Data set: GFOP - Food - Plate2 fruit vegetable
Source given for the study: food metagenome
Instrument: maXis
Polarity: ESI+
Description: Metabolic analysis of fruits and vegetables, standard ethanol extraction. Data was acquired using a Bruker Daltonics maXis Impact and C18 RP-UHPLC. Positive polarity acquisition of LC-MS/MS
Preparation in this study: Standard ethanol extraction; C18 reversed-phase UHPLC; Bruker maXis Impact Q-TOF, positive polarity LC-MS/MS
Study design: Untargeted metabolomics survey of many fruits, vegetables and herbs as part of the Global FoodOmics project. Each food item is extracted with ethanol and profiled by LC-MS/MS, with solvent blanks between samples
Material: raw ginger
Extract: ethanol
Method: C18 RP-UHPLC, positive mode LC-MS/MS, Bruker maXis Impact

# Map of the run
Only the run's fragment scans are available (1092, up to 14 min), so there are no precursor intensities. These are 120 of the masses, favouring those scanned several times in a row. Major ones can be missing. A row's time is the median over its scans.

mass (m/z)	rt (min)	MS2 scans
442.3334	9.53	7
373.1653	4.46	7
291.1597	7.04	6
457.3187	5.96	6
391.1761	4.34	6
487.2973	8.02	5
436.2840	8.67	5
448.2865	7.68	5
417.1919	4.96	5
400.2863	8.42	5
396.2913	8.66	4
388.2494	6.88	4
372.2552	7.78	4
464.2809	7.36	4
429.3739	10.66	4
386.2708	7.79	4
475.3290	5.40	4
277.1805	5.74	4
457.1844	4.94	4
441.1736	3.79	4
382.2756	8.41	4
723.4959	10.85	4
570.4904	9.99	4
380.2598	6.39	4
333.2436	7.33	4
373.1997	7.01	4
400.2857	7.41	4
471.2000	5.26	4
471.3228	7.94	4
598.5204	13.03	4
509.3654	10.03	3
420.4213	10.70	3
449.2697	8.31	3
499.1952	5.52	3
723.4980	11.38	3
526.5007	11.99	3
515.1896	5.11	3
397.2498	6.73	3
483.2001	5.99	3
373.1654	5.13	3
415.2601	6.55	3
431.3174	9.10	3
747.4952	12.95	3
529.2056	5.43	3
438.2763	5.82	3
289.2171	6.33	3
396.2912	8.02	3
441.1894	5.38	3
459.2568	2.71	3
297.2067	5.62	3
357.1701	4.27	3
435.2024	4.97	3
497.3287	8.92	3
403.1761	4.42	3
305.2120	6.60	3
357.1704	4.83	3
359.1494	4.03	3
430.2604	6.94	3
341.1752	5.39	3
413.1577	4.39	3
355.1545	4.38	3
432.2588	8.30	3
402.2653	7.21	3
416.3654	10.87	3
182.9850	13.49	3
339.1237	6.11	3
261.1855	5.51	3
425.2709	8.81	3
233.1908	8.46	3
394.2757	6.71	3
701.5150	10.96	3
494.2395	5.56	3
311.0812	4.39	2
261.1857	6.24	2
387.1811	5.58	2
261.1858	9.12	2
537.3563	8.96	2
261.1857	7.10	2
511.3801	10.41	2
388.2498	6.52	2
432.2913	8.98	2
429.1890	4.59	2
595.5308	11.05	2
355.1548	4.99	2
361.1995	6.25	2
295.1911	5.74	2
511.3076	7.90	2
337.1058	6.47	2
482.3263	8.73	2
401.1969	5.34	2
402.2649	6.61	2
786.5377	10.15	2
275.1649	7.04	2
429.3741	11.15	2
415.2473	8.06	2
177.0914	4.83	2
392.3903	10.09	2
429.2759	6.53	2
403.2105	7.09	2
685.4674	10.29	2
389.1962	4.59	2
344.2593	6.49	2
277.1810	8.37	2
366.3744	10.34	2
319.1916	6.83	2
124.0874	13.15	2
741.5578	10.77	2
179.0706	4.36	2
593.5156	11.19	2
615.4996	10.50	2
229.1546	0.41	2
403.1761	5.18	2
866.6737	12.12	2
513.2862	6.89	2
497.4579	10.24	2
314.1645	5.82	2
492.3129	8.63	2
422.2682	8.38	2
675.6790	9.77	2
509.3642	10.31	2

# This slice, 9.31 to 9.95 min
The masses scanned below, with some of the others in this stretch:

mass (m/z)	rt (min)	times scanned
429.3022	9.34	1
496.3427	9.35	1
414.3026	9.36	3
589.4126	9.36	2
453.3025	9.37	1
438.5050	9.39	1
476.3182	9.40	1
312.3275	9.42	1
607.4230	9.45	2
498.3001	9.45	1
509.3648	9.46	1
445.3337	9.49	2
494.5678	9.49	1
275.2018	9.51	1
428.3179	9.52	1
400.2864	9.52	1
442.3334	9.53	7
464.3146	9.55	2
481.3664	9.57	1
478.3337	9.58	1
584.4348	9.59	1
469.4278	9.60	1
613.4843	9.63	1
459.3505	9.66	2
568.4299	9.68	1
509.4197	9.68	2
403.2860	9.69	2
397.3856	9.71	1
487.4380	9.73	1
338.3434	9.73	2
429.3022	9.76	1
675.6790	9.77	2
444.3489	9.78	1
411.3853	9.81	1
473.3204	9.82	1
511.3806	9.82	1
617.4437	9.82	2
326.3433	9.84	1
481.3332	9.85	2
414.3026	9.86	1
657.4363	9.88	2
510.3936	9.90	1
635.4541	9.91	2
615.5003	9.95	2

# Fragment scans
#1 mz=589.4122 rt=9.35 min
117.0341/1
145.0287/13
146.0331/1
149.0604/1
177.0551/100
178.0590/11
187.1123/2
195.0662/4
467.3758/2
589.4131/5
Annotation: Tentative composition C35H57O7+. Estimated probability 0.80.
Peak assignments: 145.0287: C9H5O2+ | 177.0551: C10H9O3+ | 195.0662: C10H11O4+ | 589.4131: precursor

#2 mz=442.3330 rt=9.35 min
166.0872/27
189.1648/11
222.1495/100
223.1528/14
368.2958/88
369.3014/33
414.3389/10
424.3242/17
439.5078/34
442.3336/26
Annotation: Tentative composition C28H44NO3+. Estimated probability 0.64.
Peak assignments: 166.0872: C9H12NO2+ | 189.1648: C14H21+ | 222.1495: C13H20NO2+ | 368.2958: C25H38NO+ | 414.3389: C27H44NO2+ | 442.3336: precursor

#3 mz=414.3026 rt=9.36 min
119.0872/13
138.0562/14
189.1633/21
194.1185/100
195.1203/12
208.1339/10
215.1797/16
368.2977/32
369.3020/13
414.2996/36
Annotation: Ion formula C26H40NO3+; adduct and structure open. A better scan would help confirm this. Estimated probability 0.97.
Peak assignments: 138.0562: C7H8NO2+ | 194.1185: C11H16NO2+ | 208.1339: C12H18NO2+ | 215.1797: C16H23+ | 414.2996: precursor

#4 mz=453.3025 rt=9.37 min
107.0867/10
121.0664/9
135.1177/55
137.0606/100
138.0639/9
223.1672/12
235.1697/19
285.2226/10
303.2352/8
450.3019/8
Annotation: By mass alone: 135.1177 C10H15+. No confident formula. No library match.

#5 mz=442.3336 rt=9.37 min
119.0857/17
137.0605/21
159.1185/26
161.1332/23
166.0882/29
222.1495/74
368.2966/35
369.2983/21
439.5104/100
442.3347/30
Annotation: Tentative composition C28H44NO3+. Some main peaks are unassigned, so the spectrum may be mixed.

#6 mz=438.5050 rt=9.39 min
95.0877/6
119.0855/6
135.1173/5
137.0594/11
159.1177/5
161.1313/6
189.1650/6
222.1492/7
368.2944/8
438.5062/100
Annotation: By mass alone: 159.1177 C12H15+, 135.1173 C10H15+, 119.0855 C9H11+. No confident formula. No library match.

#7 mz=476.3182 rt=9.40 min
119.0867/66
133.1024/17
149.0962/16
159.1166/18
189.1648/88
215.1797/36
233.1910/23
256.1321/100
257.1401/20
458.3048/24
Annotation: By mass alone: 159.1166 C12H15+. No confident formula. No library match.

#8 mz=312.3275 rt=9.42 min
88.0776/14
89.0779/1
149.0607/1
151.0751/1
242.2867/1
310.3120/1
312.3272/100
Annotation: Ion formula C20H42NO+; adduct and structure open. A better scan would help confirm this.

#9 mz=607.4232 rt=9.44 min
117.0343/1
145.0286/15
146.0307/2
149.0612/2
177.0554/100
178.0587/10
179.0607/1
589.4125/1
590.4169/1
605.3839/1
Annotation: Ion formula C35H59O8+; adduct and structure open. Estimated probability 0.99. Likely class: Cinnamic acids and derivatives.
Peak assignments: 145.0286: C9H5O2+ | 177.0554: C10H9O3+

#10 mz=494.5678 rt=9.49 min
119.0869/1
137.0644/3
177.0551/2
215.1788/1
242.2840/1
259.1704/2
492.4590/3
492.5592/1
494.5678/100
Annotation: Tentative composition C34H72N+.

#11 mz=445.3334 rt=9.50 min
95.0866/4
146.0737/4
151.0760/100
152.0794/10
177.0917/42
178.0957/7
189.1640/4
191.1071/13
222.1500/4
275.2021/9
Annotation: Tentatively CCCCCC1CC(CCc2ccc(OC)c(OC)c2)OC(C=C(C)CCC=C(C)C)O1 (C28H44O4, [M+H]+). Estimated probability 0.65.
Peak assignments: 151.0760: C9H11O2+ | 177.0917: C11H13O2+ | 191.1071: C12H15O2+ | 275.2021: C18H27O2+
Chance of each structure for C28H44O4 [M+H]+: CCCCCC1CC(CCc2ccc(OC)c(OC)c2)OC(C=C(C)CCC=C(C)C)O1 (65%) | not listed (35%)

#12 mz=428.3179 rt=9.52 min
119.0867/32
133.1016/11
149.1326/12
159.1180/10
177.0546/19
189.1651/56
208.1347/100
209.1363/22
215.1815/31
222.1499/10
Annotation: Tentative composition C27H42NO3+. Estimated probability 0.89.
Peak assignments: 119.0867: C9H11+ | 133.1016: C10H13+ | 149.1326: C11H17+ | 159.1180: C12H15+ | 177.0546: C10H9O3+ | 189.1651: C14H21+ | 208.1347: C12H18NO2+ | 222.1499: C13H20NO2+

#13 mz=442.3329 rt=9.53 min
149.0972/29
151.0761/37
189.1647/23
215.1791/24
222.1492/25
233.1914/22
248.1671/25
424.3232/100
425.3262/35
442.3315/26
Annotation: C28H44NO3+; most likely C28H43NO3 as [M+H]+. No structure assigned. Estimated probability 0.84.
Peak assignments: 149.0972: C10H13O+ | 151.0761: C9H11O2+ | 189.1647: C14H21+ | 215.1791: C16H23+ | 222.1492: C13H20NO2+ | 233.1914: C16H25O+ | 424.3232: C28H42NO2+ | 442.3315: precursor

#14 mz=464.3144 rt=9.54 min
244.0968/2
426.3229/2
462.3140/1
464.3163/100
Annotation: Elutes with scan 13, and the two masses fit one molecule, C28H43NO3, as [M+H]+ there and [M+Na]+ here. That would make the ion C28H43NNaO3+.

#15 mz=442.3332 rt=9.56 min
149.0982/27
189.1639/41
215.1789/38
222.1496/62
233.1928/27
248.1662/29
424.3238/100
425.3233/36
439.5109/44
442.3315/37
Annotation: Ion formula C28H44NO3+; adduct and structure open. Estimated probability 0.99.
Peak assignments: 189.1639: C14H21+ | 222.1496: C13H20NO2+ | 248.1662: C15H22NO2+ | 424.3238: C28H42NO2+ | 442.3315: precursor

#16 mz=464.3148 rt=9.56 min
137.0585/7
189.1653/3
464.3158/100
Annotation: Comes out with scan 13, and the two masses fit one molecule, C28H43NO3, as [M+H]+ there and [M+Na]+ here. The ion is then C28H43NNaO3+.
Peak assignments: 189.1653: C14H21+ | 464.3158: precursor

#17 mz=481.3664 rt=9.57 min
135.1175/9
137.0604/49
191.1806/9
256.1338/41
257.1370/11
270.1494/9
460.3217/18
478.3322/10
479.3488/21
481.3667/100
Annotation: By mass alone: 135.1175 C10H15+. No confident formula. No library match.

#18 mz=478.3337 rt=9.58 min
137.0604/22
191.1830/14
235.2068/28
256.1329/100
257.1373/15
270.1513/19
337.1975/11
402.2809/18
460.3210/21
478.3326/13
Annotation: No confident formula. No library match.

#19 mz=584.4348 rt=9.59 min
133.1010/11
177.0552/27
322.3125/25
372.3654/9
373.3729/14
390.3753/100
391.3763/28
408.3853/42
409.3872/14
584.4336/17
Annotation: By mass alone: 133.1010 C10H13+. No confident formula. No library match.

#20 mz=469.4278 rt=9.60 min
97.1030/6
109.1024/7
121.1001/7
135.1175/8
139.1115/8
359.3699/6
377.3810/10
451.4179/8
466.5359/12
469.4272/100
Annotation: Mass differences fit H2O to 451.4179. By mass alone: 135.1175 C10H15+. No confident formula. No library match.

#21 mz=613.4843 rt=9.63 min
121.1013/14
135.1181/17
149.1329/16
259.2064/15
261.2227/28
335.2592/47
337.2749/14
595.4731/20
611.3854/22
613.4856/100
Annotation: C39H65O5+; most likely C39H64O5 as [M+H]+. No structure assigned. Estimated probability 0.92. Likely class: Glycerolipids.
Peak assignments: 121.1013: C9H13+ | 135.1181: C10H15+ | 149.1329: C11H17+ | 259.2064: C18H27O+ | 261.2227: C18H29O+ | 335.2592: C21H35O3+ | 337.2749: C21H37O3+ | 595.4731: C39H63O4+ | 613.4856: precursor

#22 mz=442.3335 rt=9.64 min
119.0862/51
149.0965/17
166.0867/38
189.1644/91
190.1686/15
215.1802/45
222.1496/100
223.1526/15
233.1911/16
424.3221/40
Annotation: Ion formula C28H44NO3+; adduct and structure open. Estimated probability 0.99.
Peak assignments: 119.0862: C9H11+ | 149.0965: C10H13O+ | 166.0867: C9H12NO2+ | 189.1644: C14H21+ | 215.1802: C16H23+ | 222.1496: C13H20NO2+ | 233.1911: C16H25O+ | 424.3221: C28H42NO2+

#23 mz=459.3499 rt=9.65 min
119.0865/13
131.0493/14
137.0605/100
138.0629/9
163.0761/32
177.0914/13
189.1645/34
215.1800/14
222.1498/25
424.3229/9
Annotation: By mass alone: 119.0865 C9H11+. Tentative formulas, best first: C29H47O4+, score 0.15. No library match.

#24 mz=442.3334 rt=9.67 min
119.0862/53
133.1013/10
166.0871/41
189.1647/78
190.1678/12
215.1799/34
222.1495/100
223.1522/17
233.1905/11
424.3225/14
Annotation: Ion formula C28H44NO3+; adduct and structure open. Estimated probability 0.99.
Peak assignments: 119.0862: C9H11+ | 133.1013: C10H13+ | 166.0871: C9H12NO2+ | 189.1647: C14H21+ | 215.1799: C16H23+ | 222.1495: C13H20NO2+ | 233.1905: C16H25O+ | 424.3225: C28H42NO2+

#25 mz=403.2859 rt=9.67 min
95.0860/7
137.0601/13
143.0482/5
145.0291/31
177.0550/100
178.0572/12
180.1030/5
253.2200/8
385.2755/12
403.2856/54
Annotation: Ion formula C25H39O4+; adduct and structure open. Estimated probability 0.98.
Peak assignments: 95.0860: C7H11+ | 145.0291: C9H5O2+ | 177.0550: C10H9O3+ | 385.2755: C25H37O3+ | 403.2856: precursor

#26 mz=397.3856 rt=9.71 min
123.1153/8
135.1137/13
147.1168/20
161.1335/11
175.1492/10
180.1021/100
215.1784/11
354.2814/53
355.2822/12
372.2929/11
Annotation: By mass alone: 161.1335 C12H17+, 147.1168 C11H15+. No confident formula. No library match.

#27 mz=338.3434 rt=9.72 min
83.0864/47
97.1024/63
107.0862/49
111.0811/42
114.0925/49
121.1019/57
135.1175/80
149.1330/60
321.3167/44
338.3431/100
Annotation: [M+H]+ of FA 22:1 amide, C22H43NO; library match, given at the level the spectrum supports.
Peak assignments: 83.0864: C6H11+ | 97.1024: C7H13+ | 107.0862: C8H11+ | 111.0811: C7H11O+ | 114.0925: C6H12NO+ | 121.1019: C9H13+ | 135.1175: C10H15+ | 149.1330: C11H17+ | 321.3167: C22H41O+ | 338.3431: precursor

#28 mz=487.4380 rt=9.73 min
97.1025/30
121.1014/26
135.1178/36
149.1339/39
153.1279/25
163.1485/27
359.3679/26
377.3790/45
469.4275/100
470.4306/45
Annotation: Likely the lipid MG 26:0;O (C29H58O5, [M+H]+). Estimated probability 0.80.
Peak assignments: 121.1014: C9H13+ | 135.1178: C10H15+ | 149.1339: C11H17+ | 153.1279: C10H17O+ | 163.1485: C12H19+ | 359.3679: C26H47+ | 377.3790: C26H49O+ | 469.4275: C29H57O4+

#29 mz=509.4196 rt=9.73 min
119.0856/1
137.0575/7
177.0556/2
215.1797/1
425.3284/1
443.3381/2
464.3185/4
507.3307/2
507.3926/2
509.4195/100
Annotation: Appears at about the same time as scan 28, and together they fit one molecule, C29H58O5, as [M+H]+ there and [M+Na]+ here. The ion is then C29H58NaO5+.

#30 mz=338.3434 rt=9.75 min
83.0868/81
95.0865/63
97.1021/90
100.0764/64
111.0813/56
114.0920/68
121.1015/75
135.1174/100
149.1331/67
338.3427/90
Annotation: Ion formula C22H44NO+; adduct and structure open. Estimated probability 1.00.
Peak assignments: 83.0868: C6H11+ | 95.0865: C7H11+ | 97.1021: C7H13+ | 100.0764: C5H10NO+ | 111.0813: C7H11O+ | 114.0920: C6H12NO+ | 121.1015: C9H13+ | 135.1174: C10H15+ | 149.1331: C11H17+ | 338.3427: precursor

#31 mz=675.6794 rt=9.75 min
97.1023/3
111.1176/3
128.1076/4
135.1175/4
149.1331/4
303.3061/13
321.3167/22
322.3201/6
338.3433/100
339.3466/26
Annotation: Elutes with scan 27, and together they fit one molecule, C22H43NO, as [M+H]+ there and [2M+H]+ here. That would make the ion C44H87N2O2+.
Peak assignments: 303.3061: C22H39+ | 321.3167: C22H41O+ | 338.3433: C22H44NO+

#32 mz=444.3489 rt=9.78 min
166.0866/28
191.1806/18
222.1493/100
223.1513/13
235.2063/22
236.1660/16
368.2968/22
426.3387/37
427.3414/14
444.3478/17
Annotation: Ion formula C28H46NO3+; adduct and structure open. Estimated probability 0.97.
Peak assignments: 166.0866: C9H12NO2+ | 191.1806: C14H23+ | 222.1493: C13H20NO2+ | 235.2063: C16H27O+ | 236.1660: C14H22NO2+ | 368.2968: C25H38NO+ | 426.3387: C28H44NO2+ | 444.3478: precursor

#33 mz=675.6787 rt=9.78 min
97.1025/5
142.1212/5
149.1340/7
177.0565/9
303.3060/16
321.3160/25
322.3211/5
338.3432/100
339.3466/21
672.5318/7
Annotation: Appears at about the same time as scan 27, and together they fit one molecule, C22H43NO, as [M+H]+ there and [2M+H]+ here. A weak lead: FA 22:1 amide, C22H43NO, [2M+H]+. This ion alone may not settle the call. Estimated probability 0.86.
Peak assignments: 303.3060: C22H39+ | 321.3160: C22H41O+ | 338.3432: C22H44NO+

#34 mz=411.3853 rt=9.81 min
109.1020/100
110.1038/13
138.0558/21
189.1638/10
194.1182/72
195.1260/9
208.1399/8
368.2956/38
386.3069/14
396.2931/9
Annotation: By mass alone: 138.0558 C7H8NO2+, 109.1020 C8H13+. No confident formula. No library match.

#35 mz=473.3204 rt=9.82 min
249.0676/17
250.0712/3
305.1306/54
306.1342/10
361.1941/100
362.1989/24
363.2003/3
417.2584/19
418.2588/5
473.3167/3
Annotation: C29H46O3P+; most likely C29H45O3P as [M+H]+. No structure assigned. Estimated probability 0.94. Likely class: Benzene and substituted derivatives.
Peak assignments: 249.0676: C13H14O3P+ | 305.1306: C17H22O3P+ | 361.1941: C21H30O3P+ | 417.2584: C25H38O3P+ | 473.3167: precursor
Chance of each structure for C29H45O3P [M+H]+: CC(C)(C)c1ccc(OP(C)(=O)Oc2ccc(C(C)(C)C)cc2C(C)(C)C)c(C(C)(C)C)c1 (25%) | bis(2,4-ditert-butylphenyl) methyl phosphite, COP(Oc1ccc(C(C)(C)C)cc1C(C)(C)C)Oc1ccc(C(C)(C)C)cc1C(C)(C)C (14%) | Cc1cc(C(C)(C)C)c(OP(O)Oc2ccc(C(C)(C)C)cc2C(C)(C)C)c(C(C)(C)C)c1 (11%) | not listed (50%)

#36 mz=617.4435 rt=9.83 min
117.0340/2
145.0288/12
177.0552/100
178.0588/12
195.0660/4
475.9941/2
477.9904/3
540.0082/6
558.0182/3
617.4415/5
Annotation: Tentatively COc1cc(C=CC(=O)OCC2COC(=O)CCCCCCCCCCCCCCCCCCCCCCCO2)ccc1O or a related isomer (C37H60O7, [M+H]+). Estimated probability 0.51.
Peak assignments: 145.0288: C9H5O2+ | 177.0552: C10H9O3+ | 195.0660: C10H11O4+ | 617.4415: precursor
Chance of each structure: COc1cc(C=CC(=O)OCC2COC(=O)CCCCCCCCCCCCCCCCCCCCCCCO2)ccc1O as [M+H]+ (32%) | COc1cc(C=CC(=O)OCCCCCCCCCCCCCCCCCCCCCCCC(=O)OCC(O)CO)ccc1O as [M+H-H2O]+ (9%) | not listed (59%)

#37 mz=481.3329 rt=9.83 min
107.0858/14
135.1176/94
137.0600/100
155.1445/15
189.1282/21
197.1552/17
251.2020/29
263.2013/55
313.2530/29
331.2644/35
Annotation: Tentative formulas, best first: C31H45O4+, score 0.79. Top candidate: [M+H]+ of C31H44O4. Under C31H45O4+: fragment formulas: 331.2644 C22H35O2+, 313.2530 C22H33O+, 263.2013 C17H27O2+, 251.2020 C16H27O2+, 189.1282 C13H17O+, 135.1176 C10H15+, 107.0858 C8H11+. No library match.

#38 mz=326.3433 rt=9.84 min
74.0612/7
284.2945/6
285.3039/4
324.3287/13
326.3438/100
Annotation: C21H44NO+; most likely C21H43NO as [M+H]+. No structure assigned. A better scan would help confirm this. Estimated probability 0.76.
Peak assignments: 74.0612: C3H8NO+ | 284.2945: C18H38NO+ | 326.3438: precursor
Chance of each structure for C21H43NO [M+H]+: N-propan-2-yloctadecanamide, CCCCCCCCCCCCCCCCCC(=O)NC(C)C (24%) | not listed (76%)

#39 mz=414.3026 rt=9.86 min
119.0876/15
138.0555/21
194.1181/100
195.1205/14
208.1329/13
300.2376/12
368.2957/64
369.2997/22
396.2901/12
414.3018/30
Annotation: Ion formula C26H40NO3+; adduct and structure open. Estimated probability 0.99.
Peak assignments: 138.0555: C7H8NO2+ | 194.1181: C11H16NO2+ | 208.1329: C12H18NO2+ | 368.2957: C25H38NO+ | 396.2901: C26H38NO2+ | 414.3018: precursor

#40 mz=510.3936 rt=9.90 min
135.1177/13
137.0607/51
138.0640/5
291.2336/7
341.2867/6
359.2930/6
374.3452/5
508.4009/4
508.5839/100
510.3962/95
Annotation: By mass alone: 135.1177 C10H15+. No confident formula. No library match.

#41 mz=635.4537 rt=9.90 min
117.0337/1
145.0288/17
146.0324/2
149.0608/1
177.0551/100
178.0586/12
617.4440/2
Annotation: Tentatively COc1cc(C=CC(=O)OCCCCCCCCCCCCCCCCCCCCCCCC(=O)OCC(O)CO)ccc1O or a related isomer (C37H62O8, [M+H]+). Estimated probability 0.52.
Peak assignments: 145.0288: C9H5O2+ | 177.0551: C10H9O3+
Chance of each structure for C37H62O8 [M+H]+: COc1cc(C=CC(=O)OCCCCCCCCCCCCCCCCCCCCCCCC(=O)OCC(O)CO)ccc1O (24%) | COc1cc(C=CC(=O)OCC(O)COC(=O)CCCCCCCCCCCCCCCCCCCCCCCO)ccc1O (in silico) (3%) | not listed (73%)

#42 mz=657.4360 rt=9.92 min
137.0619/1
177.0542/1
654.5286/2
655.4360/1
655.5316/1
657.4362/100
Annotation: Comes out with scan 41, and the two masses fit one molecule, C37H62O8, as [M+H]+ there and [M+Na]+ here. The ion is then C37H62NaO8+.

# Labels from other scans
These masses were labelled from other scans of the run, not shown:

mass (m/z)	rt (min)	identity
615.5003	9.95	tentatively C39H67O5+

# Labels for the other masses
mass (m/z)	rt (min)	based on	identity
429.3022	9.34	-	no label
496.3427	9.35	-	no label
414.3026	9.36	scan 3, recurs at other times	probably C26H40NO3+ (perhaps background, or a peak's tail)
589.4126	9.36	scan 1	tentatively C35H57O7+
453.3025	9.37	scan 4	no label
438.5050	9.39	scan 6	no label
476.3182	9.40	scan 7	no label
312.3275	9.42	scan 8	probably C20H42NO+
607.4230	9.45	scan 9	C35H59O8+
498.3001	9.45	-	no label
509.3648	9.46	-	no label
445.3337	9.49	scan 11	tentatively CCCCCC1CC(CCc2ccc(OC)c(OC)c2)OC(C=C(C)CCC=C(C)C)O1, C28H44O4 [M+H]+
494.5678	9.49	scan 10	tentatively C34H72N+
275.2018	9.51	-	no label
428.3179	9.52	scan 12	tentatively C27H42NO3+
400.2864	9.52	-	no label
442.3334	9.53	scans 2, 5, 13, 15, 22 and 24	probably C28H43NO3 [M+H]+
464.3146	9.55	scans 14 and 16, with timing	probably [M+Na]+ of the molecule that gives 442.3334 (C28H43NO3)
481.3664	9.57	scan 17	no label
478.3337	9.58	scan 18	no label
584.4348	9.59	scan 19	no label
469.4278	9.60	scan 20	no label
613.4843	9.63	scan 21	probably C39H64O5 [M+H]+
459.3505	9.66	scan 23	no label
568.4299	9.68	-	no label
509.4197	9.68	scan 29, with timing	probably [M+Na]+ of the molecule that gives 487.4380 (likely MG 26:0;O)
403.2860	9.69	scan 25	C25H39O4+
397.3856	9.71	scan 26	no label
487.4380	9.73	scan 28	likely MG 26:0;O, C29H58O5 [M+H]+
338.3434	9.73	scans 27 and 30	putatively FA 22:1 amide, C22H43NO [M+H]+, usually a lab contaminant
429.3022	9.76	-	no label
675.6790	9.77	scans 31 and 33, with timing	probably [2M+H]+ of the molecule that gives 338.3434 (putatively FA 22:1 amide), usually a lab contaminant
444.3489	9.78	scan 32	C28H46NO3+
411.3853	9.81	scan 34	no label
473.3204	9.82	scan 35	probably C29H45O3P [M+H]+
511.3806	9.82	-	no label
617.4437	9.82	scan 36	tentatively COc1cc(C=CC(=O)OCC2COC(=O)CCCCCCCCCCCCCCCCCCCCCCCO2)ccc1O or an isomer, C37H60O7 [M+H]+
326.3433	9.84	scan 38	probably C21H43NO [M+H]+
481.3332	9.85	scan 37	no label
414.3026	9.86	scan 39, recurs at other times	C26H40NO3+ (perhaps background, or a peak's tail)
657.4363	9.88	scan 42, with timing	probably [M+Na]+ of the molecule that gives 635.4541 (C37H62O8)
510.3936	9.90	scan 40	no label
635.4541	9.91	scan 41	tentatively COc1cc(C=CC(=O)OCCCCCCCCCCCCCCCCCCCCCCCC(=O)OCC(O)CO)ccc1O or an isomer, C37H62O8 [M+H]+

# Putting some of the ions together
- At 9.53 min, 2 masses probably come from one molecule, C28H43NO3: 442.3334 [M+H]+ and 464.3146 [M+Na]+.
- At 9.73 min, 2 masses probably come from one molecule, likely MG 26:0;O (C29H58O5): 487.4380 [M+H]+ and 509.4197 [M+Na]+.
- At 9.73 min, 2 masses probably come from one molecule, putatively FA 22:1 amide (C22H43NO), usually a lab contaminant: 338.3434 [M+H]+ and 675.6790 [2M+H]+.
- At 9.91 min, 2 masses probably come from one molecule, tentatively COc1cc(C=CC(=O)OCCCCCCCCCCCCCCCCCCCCCCCC(=O)OCC(O)CO)ccc1O or an isomer (C37H62O8): 635.4541 [M+H]+ and 657.4363 [M+Na]+.